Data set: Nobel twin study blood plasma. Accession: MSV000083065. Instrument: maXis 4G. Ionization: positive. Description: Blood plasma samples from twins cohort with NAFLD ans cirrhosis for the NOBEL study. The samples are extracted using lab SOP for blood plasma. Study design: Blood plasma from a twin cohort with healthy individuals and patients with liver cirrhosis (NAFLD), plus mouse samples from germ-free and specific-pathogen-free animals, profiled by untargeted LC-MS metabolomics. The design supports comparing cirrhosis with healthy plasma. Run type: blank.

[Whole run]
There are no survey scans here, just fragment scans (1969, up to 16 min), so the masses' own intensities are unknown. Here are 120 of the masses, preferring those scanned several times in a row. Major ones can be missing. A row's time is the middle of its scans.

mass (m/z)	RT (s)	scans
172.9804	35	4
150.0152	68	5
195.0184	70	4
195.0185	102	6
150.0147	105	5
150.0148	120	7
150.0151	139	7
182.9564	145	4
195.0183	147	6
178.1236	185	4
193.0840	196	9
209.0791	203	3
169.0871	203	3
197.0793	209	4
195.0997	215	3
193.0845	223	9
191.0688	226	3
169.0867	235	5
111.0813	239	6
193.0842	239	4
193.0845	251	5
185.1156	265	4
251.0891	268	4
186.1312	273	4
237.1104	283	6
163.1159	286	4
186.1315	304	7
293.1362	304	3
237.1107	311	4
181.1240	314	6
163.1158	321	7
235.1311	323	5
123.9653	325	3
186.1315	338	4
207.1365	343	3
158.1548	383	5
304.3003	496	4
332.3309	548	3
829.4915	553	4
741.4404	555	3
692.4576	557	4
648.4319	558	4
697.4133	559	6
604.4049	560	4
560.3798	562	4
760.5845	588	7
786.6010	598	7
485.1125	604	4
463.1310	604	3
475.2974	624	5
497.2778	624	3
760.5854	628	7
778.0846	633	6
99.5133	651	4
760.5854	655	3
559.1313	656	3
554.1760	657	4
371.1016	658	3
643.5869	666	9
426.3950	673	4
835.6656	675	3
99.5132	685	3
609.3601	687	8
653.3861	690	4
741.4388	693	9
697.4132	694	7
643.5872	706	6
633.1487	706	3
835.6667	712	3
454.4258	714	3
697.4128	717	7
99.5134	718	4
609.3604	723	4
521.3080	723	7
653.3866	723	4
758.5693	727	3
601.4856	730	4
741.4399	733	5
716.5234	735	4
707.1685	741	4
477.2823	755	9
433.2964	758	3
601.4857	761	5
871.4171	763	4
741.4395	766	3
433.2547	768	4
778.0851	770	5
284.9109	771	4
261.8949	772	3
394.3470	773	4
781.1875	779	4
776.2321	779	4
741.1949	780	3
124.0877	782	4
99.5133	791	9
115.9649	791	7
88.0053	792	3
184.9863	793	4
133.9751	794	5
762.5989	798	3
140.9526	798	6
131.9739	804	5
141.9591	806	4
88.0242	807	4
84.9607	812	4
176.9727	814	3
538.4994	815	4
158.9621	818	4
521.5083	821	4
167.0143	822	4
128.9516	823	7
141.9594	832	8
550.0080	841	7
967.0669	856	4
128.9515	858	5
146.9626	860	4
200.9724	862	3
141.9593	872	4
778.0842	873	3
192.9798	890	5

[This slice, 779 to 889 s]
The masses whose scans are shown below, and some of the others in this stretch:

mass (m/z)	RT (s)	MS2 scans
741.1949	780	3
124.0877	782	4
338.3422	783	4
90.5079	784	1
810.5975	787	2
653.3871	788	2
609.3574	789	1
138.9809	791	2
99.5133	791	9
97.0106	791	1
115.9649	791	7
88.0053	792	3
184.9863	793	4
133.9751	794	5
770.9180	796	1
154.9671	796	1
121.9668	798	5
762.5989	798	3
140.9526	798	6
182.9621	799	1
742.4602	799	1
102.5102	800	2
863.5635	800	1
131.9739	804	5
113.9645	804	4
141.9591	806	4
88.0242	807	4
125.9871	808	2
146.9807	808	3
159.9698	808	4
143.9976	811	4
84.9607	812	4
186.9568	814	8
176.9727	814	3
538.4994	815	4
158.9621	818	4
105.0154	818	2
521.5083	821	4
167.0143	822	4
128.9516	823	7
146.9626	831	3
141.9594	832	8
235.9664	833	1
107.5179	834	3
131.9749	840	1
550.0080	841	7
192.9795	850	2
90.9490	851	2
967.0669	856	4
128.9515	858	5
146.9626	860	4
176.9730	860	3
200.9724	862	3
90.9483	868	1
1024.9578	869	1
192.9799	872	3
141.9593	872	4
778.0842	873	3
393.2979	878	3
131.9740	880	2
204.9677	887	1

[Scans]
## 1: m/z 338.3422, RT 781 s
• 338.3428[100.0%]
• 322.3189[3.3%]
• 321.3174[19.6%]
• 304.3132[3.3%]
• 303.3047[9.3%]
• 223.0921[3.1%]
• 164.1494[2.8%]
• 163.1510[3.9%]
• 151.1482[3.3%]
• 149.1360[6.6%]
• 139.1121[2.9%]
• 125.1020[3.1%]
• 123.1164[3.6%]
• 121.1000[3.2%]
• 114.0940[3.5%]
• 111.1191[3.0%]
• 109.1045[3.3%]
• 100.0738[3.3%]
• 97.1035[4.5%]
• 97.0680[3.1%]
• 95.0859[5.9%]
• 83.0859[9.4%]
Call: The ion is C22H44NO+.

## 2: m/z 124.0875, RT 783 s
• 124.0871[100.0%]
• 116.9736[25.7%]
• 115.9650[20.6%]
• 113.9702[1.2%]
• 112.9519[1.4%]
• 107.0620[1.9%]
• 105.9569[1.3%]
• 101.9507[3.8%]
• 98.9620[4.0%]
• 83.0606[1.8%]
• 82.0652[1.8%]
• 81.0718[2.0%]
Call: Best ion formula, uncertain: C6H10N3+.

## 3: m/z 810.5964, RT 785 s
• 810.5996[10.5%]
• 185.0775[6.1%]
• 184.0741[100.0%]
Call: PC 38:4, C46H84NO8P, [M+H]+; phosphatidylcholine by its class-specific fragments. Sum composition; the individual chains are not resolved.
Peak formulas, by exact mass: 810.5996 C46H85NO8P+ precursor; 184.0741 C5H15NO4P+

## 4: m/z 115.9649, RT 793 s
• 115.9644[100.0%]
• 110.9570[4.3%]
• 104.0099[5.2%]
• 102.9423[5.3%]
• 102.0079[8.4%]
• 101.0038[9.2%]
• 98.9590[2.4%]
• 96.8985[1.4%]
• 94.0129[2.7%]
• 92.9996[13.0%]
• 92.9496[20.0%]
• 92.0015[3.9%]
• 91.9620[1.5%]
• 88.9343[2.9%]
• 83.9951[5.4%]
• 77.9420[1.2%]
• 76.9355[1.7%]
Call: Likely inorganic or metal-containing ion. (p = 0.80)

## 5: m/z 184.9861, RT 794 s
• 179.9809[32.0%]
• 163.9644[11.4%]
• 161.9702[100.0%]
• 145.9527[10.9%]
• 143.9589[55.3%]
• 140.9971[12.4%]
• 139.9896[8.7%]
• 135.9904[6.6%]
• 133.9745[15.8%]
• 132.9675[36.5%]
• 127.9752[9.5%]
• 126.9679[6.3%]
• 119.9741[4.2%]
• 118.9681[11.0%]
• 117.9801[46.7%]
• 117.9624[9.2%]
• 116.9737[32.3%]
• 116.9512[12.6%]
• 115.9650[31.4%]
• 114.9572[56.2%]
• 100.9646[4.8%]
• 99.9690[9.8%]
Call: Likely inorganic or metal-containing ion. (p = 0.80)

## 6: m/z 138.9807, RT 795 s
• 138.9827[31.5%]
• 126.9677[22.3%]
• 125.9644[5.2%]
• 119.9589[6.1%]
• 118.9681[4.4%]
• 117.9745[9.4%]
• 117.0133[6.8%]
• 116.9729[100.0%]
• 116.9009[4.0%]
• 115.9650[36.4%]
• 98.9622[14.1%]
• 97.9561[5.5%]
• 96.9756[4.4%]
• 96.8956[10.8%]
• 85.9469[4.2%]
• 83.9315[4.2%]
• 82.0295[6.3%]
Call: Likely inorganic or metal-containing ion. (p = 0.80)

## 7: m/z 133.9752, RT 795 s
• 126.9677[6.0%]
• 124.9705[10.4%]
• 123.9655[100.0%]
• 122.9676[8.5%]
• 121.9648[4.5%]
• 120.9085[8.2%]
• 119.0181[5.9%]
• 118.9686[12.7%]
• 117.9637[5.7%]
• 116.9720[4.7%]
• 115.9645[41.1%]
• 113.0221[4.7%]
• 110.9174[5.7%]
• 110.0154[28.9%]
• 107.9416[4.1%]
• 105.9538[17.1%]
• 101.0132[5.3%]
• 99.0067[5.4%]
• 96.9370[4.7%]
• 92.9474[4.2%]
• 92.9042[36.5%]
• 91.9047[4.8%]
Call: Likely inorganic or metal-containing ion. (p = 0.80)

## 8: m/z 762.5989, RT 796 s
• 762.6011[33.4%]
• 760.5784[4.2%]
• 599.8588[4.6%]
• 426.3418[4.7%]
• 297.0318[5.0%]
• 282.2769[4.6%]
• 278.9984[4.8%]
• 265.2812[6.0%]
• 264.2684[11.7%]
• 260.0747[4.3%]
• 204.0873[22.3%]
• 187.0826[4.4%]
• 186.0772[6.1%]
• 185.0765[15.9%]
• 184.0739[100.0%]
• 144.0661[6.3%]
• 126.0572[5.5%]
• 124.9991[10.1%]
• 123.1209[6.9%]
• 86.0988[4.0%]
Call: Fragments are those of a phosphatidylcholine. Mass fits PC 34:0, C42H84NO8P, as [M+H]+.
Peak formulas, by exact mass: 762.6011 C42H85NO8P+ precursor; 264.2684 C18H34N+; 204.0873 C8H14NO5+; 184.0739 C5H15NO4P+; 144.0661 C6H10NO3+; 124.9991 C2H6O4P+

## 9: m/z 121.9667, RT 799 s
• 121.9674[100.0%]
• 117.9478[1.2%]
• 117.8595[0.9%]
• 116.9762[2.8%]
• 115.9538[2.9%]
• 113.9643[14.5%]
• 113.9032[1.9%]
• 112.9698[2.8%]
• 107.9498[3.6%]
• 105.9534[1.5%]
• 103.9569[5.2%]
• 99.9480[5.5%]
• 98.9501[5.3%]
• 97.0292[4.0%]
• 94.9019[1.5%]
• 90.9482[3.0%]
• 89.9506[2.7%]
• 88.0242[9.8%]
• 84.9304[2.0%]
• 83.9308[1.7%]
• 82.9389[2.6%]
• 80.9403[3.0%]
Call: Likely inorganic or metal-containing ion. (p = 0.65)

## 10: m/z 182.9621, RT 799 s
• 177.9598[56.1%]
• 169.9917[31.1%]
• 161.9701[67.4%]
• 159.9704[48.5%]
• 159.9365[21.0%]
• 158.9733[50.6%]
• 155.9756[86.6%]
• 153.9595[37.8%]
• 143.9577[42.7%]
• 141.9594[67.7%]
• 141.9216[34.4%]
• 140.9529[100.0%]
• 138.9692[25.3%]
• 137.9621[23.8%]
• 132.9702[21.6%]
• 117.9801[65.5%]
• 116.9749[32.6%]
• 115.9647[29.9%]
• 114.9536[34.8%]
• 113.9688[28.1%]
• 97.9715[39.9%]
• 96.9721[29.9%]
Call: Likely inorganic or metal-containing ion. This scan alone may not settle the call. (p = 0.78)

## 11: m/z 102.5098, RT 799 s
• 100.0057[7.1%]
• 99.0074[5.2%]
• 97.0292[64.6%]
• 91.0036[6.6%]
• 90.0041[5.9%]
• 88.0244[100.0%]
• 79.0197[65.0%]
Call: No confident formula. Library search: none.

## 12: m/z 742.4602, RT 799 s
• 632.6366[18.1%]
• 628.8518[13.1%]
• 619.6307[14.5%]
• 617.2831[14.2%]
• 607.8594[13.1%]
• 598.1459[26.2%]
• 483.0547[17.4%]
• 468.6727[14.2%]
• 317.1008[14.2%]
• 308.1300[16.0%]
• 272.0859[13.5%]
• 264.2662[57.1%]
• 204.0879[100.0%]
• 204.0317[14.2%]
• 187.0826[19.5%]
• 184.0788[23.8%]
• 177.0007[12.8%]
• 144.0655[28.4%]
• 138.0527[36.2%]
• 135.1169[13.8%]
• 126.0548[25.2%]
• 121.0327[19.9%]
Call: No confident formula. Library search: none.

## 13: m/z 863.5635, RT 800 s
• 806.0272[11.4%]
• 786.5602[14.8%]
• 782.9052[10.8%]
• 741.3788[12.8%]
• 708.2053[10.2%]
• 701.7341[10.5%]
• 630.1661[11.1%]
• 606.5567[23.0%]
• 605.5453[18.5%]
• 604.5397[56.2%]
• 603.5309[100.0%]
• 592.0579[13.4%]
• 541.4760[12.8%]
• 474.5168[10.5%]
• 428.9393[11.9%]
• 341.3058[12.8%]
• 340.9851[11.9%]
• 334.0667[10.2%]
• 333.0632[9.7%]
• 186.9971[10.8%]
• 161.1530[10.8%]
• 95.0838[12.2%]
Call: Best ion formula, uncertain: C45H84O13P+.

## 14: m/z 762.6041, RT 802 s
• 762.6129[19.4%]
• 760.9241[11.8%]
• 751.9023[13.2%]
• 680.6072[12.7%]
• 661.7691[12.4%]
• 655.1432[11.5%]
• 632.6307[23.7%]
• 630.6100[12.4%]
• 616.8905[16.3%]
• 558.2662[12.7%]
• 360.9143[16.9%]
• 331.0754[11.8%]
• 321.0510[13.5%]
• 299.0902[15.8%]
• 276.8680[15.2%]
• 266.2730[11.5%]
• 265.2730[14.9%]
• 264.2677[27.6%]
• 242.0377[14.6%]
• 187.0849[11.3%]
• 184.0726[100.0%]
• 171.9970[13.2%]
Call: Lipid: PC 34:0 (C42H84NO8P, [M+H]+).
Peak formulas, by exact mass: 264.2677 C18H34N+; 184.0726 C5H15NO4P+

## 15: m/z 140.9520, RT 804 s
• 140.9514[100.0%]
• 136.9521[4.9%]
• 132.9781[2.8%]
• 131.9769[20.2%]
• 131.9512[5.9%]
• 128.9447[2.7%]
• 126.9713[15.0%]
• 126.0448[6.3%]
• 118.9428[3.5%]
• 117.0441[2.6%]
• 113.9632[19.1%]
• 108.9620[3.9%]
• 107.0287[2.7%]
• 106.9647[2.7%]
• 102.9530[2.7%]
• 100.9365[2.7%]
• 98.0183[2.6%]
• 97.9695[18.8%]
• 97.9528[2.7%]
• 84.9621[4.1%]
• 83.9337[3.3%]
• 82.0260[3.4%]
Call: Likely inorganic or metal-containing ion. (p = 0.65)

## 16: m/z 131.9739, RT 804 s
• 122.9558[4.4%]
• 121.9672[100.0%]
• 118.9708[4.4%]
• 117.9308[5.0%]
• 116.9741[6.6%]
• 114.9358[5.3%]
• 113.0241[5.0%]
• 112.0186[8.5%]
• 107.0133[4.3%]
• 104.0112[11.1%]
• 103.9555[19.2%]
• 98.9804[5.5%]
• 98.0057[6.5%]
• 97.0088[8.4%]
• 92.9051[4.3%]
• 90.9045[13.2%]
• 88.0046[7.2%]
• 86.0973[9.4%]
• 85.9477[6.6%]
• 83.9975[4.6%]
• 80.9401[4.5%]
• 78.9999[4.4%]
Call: Likely inorganic or metal-containing ion. This scan alone may not settle the call. (p = 0.78)

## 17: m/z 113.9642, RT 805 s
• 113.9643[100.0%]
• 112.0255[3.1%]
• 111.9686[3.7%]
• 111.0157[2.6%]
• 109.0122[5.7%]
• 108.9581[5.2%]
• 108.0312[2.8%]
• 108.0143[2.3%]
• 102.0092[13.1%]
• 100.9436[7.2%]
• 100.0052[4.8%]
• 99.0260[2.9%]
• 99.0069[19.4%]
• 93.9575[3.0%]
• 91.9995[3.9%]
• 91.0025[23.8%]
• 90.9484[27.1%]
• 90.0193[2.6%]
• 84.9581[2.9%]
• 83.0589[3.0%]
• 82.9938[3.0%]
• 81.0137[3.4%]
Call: Probably not a sample metabolite as such: iron adduct ion, FeC2H4NO+. This scan alone may not settle the call. (p = 0.95)

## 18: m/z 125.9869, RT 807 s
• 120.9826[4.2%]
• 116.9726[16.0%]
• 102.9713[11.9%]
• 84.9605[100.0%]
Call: Likely inorganic or metal-containing ion. (p = 0.80)

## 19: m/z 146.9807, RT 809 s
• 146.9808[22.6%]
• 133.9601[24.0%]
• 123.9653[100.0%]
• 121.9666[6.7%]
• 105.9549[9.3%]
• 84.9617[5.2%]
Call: Likely inorganic or metal-containing ion. (p = 0.80)

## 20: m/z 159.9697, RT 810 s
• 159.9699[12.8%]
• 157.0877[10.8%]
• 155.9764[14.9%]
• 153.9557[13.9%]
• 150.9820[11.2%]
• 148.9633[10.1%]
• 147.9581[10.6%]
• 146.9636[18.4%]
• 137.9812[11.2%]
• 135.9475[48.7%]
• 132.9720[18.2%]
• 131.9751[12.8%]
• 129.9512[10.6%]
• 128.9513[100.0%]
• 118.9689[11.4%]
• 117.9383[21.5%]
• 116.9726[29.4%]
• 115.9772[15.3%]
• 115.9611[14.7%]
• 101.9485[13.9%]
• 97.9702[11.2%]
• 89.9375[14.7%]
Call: Likely inorganic or metal-containing ion. (p = 0.65)

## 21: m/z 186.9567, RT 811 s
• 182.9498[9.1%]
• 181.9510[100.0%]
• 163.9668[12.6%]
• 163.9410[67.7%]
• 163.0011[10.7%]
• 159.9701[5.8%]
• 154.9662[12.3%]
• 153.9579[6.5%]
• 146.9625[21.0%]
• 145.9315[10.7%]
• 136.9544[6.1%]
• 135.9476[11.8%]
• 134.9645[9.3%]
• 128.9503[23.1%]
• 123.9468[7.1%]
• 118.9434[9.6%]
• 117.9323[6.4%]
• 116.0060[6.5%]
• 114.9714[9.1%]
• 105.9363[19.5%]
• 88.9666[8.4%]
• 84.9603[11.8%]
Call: Likely inorganic or metal-containing ion. (p = 0.80)

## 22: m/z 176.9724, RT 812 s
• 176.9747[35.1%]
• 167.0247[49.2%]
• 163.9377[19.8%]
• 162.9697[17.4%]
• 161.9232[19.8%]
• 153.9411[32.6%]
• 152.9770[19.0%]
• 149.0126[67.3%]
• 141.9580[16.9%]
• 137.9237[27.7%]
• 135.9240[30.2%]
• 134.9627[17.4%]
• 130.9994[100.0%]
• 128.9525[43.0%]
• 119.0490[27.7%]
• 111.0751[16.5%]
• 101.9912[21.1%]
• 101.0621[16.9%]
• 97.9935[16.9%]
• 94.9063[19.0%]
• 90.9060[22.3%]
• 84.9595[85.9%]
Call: Likely inorganic or metal-containing ion. (p = 0.65)

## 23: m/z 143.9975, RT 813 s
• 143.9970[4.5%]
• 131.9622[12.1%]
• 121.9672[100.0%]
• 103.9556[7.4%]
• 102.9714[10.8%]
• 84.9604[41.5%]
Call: Likely inorganic or metal-containing ion. (p = 0.80)

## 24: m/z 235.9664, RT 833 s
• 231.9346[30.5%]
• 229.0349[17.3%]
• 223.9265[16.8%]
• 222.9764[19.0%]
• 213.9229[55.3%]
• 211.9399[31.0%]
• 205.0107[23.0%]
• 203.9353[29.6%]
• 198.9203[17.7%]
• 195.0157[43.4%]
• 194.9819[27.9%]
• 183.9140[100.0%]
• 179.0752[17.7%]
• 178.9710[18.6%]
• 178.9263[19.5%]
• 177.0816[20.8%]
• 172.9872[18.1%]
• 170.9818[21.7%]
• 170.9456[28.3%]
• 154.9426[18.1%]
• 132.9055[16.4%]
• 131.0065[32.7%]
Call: Likely inorganic or metal-containing ion. (p = 0.65)

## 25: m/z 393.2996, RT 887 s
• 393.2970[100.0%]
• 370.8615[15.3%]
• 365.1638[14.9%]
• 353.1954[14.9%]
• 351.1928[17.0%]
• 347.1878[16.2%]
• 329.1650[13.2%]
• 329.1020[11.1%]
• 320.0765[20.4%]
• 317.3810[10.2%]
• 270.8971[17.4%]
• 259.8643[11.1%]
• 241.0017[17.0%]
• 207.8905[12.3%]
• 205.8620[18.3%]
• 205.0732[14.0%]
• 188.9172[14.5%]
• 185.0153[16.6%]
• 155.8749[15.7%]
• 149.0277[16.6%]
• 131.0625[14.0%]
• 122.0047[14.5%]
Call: Best ion formula, uncertain: C22H42NaO4+. This ion alone may not settle the call. Some main peaks are unassigned, so the spectrum may be mixed.

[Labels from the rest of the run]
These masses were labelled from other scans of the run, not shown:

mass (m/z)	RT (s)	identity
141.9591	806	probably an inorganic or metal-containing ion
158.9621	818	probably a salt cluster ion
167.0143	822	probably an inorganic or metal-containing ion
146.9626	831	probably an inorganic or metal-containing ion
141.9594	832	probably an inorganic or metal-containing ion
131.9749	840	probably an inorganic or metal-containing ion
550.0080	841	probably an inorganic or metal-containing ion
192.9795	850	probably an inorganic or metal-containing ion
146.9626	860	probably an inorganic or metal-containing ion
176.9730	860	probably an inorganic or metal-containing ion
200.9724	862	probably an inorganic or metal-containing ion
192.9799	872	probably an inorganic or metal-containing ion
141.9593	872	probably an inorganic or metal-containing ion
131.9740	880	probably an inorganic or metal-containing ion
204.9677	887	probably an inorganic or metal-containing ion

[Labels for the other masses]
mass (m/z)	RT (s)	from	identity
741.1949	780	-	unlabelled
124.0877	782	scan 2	tentatively C6H10N3+
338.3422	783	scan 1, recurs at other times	probably C22H44NO+ (perhaps background, or a peak's tail)
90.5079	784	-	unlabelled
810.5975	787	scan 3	PC 38:4, C46H84NO8P [M+H]+
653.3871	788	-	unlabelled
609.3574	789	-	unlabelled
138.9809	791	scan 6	probably an inorganic or metal-containing ion
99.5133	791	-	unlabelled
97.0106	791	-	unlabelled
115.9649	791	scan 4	probably an inorganic or metal-containing ion
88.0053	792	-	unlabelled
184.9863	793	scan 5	probably an inorganic or metal-containing ion
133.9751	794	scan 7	probably an inorganic or metal-containing ion
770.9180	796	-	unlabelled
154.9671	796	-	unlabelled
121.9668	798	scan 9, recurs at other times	probably an inorganic or metal-containing ion (perhaps background, or a peak's tail)
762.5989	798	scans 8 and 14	PC 34:0, C42H84NO8P [M+H]+
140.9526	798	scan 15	probably an inorganic or metal-containing ion
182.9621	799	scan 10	probably an inorganic or metal-containing ion
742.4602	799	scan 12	unlabelled
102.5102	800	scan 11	unlabelled
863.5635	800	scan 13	tentatively C45H84O13P+
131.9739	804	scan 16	probably an inorganic or metal-containing ion
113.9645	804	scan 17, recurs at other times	probably an iron adduct ion (perhaps background, or a peak's tail)
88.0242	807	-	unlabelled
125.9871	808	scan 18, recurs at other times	probably an inorganic or metal-containing ion (perhaps background, or a peak's tail)
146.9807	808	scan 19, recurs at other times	probably an inorganic or metal-containing ion (perhaps background, or a peak's tail)
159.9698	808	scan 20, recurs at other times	probably an inorganic or metal-containing ion (perhaps background, or a peak's tail)
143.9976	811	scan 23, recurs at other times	probably an inorganic or metal-containing ion (perhaps background, or a peak's tail)
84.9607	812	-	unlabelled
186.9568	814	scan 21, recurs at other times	probably an inorganic or metal-containing ion (perhaps background, or a peak's tail)
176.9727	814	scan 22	probably an inorganic or metal-containing ion
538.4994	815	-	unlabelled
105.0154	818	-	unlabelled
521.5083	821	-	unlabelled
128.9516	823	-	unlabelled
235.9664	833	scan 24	probably an inorganic or metal-containing ion
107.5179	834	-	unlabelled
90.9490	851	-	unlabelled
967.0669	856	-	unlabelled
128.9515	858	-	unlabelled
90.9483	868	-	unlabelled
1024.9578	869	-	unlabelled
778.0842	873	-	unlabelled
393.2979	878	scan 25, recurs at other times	tentatively C22H42NaO4+ (the spectrum may be mixed) (perhaps background, or a peak's tail)